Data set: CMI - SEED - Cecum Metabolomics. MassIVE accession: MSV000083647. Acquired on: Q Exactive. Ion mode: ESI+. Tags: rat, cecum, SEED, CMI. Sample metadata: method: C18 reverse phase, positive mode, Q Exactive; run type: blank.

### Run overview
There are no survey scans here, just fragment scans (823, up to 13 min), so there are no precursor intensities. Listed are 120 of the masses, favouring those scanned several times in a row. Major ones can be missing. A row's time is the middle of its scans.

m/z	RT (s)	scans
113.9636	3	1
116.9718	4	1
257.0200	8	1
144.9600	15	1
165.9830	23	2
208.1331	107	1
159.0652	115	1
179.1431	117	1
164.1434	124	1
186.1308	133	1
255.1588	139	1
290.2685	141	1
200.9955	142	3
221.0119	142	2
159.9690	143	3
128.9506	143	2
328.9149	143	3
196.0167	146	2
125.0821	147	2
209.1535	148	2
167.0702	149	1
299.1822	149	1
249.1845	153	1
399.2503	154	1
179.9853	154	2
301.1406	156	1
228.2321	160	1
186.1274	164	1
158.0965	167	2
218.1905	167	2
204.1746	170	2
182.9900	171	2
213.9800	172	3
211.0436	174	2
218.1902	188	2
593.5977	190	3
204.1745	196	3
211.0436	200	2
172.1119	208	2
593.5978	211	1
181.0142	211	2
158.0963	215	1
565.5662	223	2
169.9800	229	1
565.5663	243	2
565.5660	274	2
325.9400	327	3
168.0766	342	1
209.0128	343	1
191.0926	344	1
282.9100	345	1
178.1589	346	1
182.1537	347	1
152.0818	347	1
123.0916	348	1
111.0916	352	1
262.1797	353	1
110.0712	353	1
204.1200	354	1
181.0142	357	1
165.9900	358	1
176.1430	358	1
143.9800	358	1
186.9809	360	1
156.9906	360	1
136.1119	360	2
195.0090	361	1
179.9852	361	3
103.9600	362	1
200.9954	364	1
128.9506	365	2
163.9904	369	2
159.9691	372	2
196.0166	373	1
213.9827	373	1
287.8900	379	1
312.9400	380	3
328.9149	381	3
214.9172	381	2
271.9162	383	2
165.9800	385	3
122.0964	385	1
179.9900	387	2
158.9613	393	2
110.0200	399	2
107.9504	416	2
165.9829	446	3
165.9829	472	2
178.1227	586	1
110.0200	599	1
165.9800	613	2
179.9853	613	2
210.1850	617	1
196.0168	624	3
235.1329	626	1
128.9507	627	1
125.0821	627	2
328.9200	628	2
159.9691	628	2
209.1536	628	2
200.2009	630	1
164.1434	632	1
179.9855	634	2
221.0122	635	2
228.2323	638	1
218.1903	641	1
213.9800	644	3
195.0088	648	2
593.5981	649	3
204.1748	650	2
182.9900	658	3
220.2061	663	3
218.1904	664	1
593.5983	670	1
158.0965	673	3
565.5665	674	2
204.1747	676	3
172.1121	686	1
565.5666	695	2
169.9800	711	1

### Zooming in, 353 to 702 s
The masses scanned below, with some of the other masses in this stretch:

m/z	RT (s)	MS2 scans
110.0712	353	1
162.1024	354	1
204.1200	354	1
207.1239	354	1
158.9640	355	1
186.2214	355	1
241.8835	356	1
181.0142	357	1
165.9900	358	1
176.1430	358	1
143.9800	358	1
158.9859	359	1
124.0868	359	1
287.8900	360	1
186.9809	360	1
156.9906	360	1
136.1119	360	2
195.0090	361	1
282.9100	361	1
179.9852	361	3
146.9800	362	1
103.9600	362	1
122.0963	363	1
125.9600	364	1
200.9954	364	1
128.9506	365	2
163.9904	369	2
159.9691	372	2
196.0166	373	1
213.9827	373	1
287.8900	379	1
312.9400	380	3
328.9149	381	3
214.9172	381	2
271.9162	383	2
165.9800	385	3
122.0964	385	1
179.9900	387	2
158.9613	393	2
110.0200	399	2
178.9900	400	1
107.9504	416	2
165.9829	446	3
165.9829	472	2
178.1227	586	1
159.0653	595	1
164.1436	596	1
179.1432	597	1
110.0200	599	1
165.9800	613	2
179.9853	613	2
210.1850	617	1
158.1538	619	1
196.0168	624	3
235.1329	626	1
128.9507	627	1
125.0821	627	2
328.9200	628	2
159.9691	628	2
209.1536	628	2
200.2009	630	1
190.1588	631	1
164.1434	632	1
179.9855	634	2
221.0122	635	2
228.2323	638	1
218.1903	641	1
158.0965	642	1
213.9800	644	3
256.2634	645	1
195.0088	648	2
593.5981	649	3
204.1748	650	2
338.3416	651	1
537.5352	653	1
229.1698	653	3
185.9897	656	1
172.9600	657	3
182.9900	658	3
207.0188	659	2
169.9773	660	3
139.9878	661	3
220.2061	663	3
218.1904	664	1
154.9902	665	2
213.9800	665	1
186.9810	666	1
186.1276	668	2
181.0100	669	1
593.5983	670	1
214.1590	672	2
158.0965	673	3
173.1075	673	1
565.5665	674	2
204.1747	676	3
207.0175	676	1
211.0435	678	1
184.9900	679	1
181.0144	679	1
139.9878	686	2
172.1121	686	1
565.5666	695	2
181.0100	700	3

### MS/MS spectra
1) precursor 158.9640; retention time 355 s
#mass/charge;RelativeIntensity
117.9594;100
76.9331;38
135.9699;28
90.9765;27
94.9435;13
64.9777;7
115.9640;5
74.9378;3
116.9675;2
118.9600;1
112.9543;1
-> Reads as salt cluster ion.

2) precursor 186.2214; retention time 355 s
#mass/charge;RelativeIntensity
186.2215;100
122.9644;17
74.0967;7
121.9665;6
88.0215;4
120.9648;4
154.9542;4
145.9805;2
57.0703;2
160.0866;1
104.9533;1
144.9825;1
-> Tentative composition C12H28N+.

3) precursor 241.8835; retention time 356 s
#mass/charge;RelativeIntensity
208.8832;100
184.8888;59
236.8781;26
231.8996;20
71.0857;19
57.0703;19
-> Reads as inorganic or metal-containing ion.

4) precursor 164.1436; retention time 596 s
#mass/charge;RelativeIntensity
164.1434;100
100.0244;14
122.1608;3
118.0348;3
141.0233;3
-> Tentative composition C11H18N+.

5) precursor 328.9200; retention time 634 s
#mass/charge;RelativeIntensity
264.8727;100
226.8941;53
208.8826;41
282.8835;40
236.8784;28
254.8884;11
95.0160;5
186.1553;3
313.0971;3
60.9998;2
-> Reads as inorganic or metal-containing ion.

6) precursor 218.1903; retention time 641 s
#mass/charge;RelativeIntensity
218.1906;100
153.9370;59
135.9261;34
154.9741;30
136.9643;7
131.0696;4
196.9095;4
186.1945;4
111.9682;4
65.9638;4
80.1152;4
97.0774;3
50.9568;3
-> Reads as inorganic or metal-containing ion.

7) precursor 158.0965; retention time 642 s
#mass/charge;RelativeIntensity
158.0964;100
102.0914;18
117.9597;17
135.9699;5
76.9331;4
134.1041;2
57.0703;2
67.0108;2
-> Reads as inorganic or metal-containing ion. A better scan would help confirm this.

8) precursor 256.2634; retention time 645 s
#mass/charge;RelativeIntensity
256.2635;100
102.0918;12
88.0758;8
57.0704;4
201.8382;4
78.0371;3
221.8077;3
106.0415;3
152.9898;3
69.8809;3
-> Likely formula C16H33NO ([M+H]+, ion C16H34NO+).
Assigned peaks: 256.2635 precursor; 102.0918 C5H12NO+; 88.0758 C4H10NO+; 57.0704 C4H9+
Structure candidates for C16H33NO [M+H]+, most likely first: 4-Dodecylmorpholine, CCCCCCCCCCCCN1CCOCC1, p=0.27; Palmitamide, CCCCCCCCCCCCCCCC(N)=O, p=0.15; other, p=0.58

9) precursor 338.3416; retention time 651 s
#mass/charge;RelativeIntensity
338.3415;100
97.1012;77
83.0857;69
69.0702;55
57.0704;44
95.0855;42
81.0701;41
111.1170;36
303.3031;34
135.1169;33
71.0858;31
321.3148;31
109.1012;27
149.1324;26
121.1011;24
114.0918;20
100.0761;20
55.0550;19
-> Likely formula C22H43NO ([M+H]+, ion C22H44NO+).
Assigned peaks: 338.3415 precursor; 321.3148 C22H41O+; 149.1324 C11H17+; 135.1169 C10H15+; 121.1011 C9H13+; 114.0918 C6H12NO+; 111.1170 C8H15+; 109.1012 C8H13+; 100.0761 C5H10NO+; 97.1012 C7H13+; 95.0855 C7H11+; 83.0857 C6H11+; 81.0701 C6H9+; 71.0858 C5H11+; 69.0702 C5H9+; 57.0704 C4H9+; 55.0550 C4H7+

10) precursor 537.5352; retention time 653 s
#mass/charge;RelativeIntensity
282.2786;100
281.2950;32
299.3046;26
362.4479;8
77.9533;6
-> Tentatively N-[2-(hexadecanoylamino)ethyl]hexadecanamide, CCCCCCCCCCCCCCCC(=O)NCCNC(=O)CCCCCCCCCCCCCCC or a related isomer (C34H68N2O2, [M+H]+).
Assigned peaks: 299.3046 C18H39N2O+; 282.2786 C18H36NO+; 281.2950 C18H37N2+
Structure candidates for C34H68N2O2 [M+H]+, most likely first: N-[2-(hexadecanoylamino)ethyl]hexadecanamide, CCCCCCCCCCCCCCCC(=O)NCCNC(=O)CCCCCCCCCCCCCCC, p=0.42; 2-hexyl-N-[2-(2-hexyldecanoylamino)ethyl]decanamide, CCCCCCCCC(CCCCCC)C(=O)NCCNC(=O)C(CCCCCC)CCCCCCCC, p=0.04; other, p=0.54

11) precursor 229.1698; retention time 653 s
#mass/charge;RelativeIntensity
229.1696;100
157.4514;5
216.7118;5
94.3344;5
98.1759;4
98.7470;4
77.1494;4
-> Tentative composition C15H21N2+. Another ion of the same compound would help confirm this.

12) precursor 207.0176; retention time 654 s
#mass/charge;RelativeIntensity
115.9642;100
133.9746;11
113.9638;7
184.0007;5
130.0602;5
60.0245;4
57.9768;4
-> Reads as inorganic or metal-containing ion.

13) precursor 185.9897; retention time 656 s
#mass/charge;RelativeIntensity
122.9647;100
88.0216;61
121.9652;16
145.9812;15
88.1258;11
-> Reads as inorganic or metal-containing ion.

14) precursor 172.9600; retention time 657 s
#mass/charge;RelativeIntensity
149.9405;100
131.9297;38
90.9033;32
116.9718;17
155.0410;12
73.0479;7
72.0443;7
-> Reads as inorganic or metal-containing ion.

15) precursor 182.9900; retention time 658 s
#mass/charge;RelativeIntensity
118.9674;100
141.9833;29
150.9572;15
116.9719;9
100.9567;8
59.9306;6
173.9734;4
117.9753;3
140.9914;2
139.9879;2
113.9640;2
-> Reads as inorganic or metal-containing ion.

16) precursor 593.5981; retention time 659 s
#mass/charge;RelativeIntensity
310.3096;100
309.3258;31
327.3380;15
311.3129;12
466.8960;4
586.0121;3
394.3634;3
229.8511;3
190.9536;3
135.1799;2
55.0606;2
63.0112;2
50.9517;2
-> Tentatively CCCCCCCCCCCCCCCCCC(=O)NCCNC(=O)CCCCCCCCCCCCCCCCC or a related isomer (C38H76N2O2, [M+H]+). Likely class: Fatty Acyls.
Assigned peaks: 327.3380 C20H43N2O+; 310.3096 C20H40NO+; 309.3258 C20H41N2+
Structure candidates for C38H76N2O2 [M+H]+, most likely first: CCCCCCCCCCCCCCCCCC(=O)NCCNC(=O)CCCCCCCCCCCCCCCCC, p=0.44; other, p=0.56

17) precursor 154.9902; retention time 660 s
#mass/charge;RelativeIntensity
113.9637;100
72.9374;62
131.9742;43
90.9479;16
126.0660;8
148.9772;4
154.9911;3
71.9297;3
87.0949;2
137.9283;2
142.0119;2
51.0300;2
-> Reads as inorganic or metal-containing ion.

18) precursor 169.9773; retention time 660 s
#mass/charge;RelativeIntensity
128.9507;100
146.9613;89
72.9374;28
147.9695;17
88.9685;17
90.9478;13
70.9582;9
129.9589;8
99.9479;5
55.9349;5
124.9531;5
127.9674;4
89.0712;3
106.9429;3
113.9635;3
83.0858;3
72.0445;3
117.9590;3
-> Reads as inorganic or metal-containing ion.

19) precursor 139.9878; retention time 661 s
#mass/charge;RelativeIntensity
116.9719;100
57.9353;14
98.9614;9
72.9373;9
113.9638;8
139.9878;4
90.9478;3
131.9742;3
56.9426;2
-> Reads as inorganic or metal-containing ion.

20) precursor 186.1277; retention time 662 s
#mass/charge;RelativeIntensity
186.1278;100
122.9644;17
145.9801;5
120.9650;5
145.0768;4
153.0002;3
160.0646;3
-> Tentative composition C13H16N+.

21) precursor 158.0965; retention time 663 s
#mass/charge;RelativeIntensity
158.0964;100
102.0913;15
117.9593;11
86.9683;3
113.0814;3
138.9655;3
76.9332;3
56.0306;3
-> Reads as inorganic or metal-containing ion. A better scan would help confirm this.

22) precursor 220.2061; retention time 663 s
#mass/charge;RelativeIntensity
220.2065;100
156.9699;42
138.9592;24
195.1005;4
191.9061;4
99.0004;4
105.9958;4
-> Reads as inorganic or metal-containing ion. A better scan would help confirm this.

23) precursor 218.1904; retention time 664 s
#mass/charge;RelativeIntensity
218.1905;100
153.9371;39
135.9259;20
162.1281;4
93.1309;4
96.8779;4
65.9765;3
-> Reads as inorganic or metal-containing ion.

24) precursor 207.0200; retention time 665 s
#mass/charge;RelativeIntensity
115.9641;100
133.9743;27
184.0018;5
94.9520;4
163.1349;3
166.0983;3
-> Reads as inorganic or metal-containing ion. A better scan would help confirm this.

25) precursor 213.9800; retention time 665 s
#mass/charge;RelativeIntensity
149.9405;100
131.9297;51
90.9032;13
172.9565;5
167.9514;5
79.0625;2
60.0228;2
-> Reads as inorganic or metal-containing ion.

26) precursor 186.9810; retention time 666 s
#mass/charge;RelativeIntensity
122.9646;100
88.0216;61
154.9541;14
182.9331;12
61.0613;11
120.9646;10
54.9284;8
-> Reads as inorganic or metal-containing ion. A better scan would help confirm this.

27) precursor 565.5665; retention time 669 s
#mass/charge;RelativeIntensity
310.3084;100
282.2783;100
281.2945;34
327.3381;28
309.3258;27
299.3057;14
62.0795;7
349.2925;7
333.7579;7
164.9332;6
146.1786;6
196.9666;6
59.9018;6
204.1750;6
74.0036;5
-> The ion is C36H73N2O2+.
Assigned peaks: 327.3381 C20H43N2O+; 309.3258 C20H41N2+; 299.3057 C18H39N2O+; 282.2783 C18H36NO+; 281.2945 C18H37N2+; 204.1750 C14H22N+

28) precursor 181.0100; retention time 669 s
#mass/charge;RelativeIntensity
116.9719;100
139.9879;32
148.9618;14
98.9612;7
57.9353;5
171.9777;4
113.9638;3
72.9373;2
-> Reads as inorganic or metal-containing ion.

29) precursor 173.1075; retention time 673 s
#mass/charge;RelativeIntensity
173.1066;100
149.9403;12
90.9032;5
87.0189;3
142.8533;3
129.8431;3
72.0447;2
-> Reads as inorganic or metal-containing ion.

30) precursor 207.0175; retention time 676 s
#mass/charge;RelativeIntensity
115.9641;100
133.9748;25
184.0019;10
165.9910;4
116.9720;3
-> Reads as inorganic or metal-containing ion.

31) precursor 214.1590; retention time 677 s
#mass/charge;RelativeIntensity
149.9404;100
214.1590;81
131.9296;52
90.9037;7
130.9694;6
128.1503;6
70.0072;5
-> Reads as inorganic or metal-containing ion.

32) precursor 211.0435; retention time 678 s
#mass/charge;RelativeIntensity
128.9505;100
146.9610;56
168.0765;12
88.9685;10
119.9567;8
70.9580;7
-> Reads as inorganic or metal-containing ion.

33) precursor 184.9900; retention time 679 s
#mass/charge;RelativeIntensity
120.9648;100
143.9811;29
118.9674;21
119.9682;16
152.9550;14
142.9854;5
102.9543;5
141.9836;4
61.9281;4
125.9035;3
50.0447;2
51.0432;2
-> Reads as inorganic or metal-containing ion.

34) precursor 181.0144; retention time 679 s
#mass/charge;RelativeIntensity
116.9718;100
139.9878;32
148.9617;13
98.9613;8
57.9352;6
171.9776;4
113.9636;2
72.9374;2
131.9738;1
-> Reads as inorganic or metal-containing ion.

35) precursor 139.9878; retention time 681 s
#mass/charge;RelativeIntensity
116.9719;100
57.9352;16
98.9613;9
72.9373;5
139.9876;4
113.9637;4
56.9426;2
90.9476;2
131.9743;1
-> Reads as inorganic or metal-containing ion.

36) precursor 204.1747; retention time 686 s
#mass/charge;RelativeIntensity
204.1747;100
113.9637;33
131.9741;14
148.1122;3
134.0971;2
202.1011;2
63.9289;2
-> No annotation.

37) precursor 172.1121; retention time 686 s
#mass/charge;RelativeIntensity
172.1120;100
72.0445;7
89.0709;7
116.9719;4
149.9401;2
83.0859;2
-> Not annotated.

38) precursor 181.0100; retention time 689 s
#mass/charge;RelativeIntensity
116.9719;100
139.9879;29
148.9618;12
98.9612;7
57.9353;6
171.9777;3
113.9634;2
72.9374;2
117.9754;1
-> Reads as inorganic or metal-containing ion.

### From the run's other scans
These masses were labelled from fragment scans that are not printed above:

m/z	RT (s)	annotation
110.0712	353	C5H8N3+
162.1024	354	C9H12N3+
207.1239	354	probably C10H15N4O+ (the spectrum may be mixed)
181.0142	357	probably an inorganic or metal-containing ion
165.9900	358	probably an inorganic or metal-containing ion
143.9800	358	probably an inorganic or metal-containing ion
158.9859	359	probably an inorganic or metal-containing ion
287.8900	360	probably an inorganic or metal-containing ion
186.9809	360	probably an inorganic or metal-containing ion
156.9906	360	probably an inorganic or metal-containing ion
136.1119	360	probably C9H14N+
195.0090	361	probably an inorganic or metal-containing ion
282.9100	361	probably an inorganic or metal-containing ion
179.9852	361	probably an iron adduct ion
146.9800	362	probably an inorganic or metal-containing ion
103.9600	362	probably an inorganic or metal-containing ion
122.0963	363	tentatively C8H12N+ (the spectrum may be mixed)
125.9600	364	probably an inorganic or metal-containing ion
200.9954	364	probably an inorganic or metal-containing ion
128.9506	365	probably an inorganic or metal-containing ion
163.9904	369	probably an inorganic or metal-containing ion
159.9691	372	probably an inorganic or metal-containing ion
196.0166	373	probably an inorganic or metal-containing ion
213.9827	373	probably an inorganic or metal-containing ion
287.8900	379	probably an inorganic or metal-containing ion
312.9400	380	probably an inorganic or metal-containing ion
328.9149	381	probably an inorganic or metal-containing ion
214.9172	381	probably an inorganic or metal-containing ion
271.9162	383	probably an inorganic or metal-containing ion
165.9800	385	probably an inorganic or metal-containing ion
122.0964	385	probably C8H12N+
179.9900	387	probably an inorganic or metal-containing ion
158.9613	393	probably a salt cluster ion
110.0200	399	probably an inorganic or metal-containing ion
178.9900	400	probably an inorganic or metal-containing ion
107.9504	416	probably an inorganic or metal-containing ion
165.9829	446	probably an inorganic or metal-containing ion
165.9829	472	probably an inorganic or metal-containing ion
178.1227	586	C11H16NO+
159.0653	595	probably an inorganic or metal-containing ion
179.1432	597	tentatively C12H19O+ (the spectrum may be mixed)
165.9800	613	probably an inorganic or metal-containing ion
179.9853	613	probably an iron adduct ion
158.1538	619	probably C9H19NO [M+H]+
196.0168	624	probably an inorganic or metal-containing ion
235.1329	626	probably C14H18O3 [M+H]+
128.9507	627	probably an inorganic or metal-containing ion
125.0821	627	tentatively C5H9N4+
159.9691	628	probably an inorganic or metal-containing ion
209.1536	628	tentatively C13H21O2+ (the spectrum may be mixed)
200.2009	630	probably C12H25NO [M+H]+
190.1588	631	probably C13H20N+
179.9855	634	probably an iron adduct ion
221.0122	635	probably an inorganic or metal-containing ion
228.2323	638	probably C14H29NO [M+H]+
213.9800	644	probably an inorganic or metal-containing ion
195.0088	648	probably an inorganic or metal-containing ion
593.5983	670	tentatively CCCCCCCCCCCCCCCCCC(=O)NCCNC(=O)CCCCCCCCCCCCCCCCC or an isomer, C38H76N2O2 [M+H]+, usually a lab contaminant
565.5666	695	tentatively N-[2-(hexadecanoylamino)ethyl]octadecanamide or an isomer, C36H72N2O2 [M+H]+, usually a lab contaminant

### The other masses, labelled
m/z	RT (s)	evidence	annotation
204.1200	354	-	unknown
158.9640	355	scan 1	probably a salt cluster ion
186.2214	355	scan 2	tentatively C12H28N+
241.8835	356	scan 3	probably an inorganic or metal-containing ion
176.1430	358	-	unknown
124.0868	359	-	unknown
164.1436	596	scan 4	tentatively C11H18N+
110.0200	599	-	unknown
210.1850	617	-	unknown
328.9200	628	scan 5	probably an inorganic or metal-containing ion
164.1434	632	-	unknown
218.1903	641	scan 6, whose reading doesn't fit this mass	unknown
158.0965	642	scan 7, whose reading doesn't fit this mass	unknown
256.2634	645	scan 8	probably C16H33NO [M+H]+
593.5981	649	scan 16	tentatively CCCCCCCCCCCCCCCCCC(=O)NCCNC(=O)CCCCCCCCCCCCCCCCC or an isomer, C38H76N2O2 [M+H]+, usually a lab contaminant
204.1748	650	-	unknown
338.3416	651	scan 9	probably C22H43NO [M+H]+
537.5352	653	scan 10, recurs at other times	tentatively N-[2-(hexadecanoylamino)ethyl]hexadecanamide or an isomer, C34H68N2O2 [M+H]+, usually a lab contaminant (perhaps background, or a peak's tail)
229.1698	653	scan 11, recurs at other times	tentatively C15H21N2+ (perhaps background, or a peak's tail)
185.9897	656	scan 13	probably an inorganic or metal-containing ion
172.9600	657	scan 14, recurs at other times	probably an inorganic or metal-containing ion (perhaps background, or a peak's tail)
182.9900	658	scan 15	probably an inorganic or metal-containing ion
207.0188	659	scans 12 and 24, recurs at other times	probably an inorganic or metal-containing ion (perhaps background, or a peak's tail)
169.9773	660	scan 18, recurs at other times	probably an inorganic or metal-containing ion (perhaps background, or a peak's tail)
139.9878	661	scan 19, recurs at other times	probably an inorganic or metal-containing ion (perhaps background, or a peak's tail)
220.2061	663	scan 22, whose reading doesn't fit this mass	unknown
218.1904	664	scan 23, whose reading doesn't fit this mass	unknown
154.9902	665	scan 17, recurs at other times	probably an inorganic or metal-containing ion (perhaps background, or a peak's tail)
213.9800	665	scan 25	probably an inorganic or metal-containing ion
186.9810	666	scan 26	probably an inorganic or metal-containing ion
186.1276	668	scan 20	tentatively C13H16N+
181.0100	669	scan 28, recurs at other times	probably an inorganic or metal-containing ion (perhaps background, or a peak's tail)
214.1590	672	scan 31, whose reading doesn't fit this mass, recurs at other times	unknown (perhaps background, or a peak's tail)
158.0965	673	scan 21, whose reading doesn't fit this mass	unknown
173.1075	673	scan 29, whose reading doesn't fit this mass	unknown
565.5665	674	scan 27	C36H73N2O2+
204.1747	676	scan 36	unknown
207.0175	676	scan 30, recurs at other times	probably an inorganic or metal-containing ion (perhaps background, or a peak's tail)
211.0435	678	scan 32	probably an inorganic or metal-containing ion
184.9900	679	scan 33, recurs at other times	probably an inorganic or metal-containing ion (perhaps background, or a peak's tail)
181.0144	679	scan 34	probably an inorganic or metal-containing ion
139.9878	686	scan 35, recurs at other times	probably an inorganic or metal-containing ion (perhaps background, or a peak's tail)
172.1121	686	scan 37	unknown
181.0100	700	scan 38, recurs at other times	probably an inorganic or metal-containing ion (perhaps background, or a peak's tail)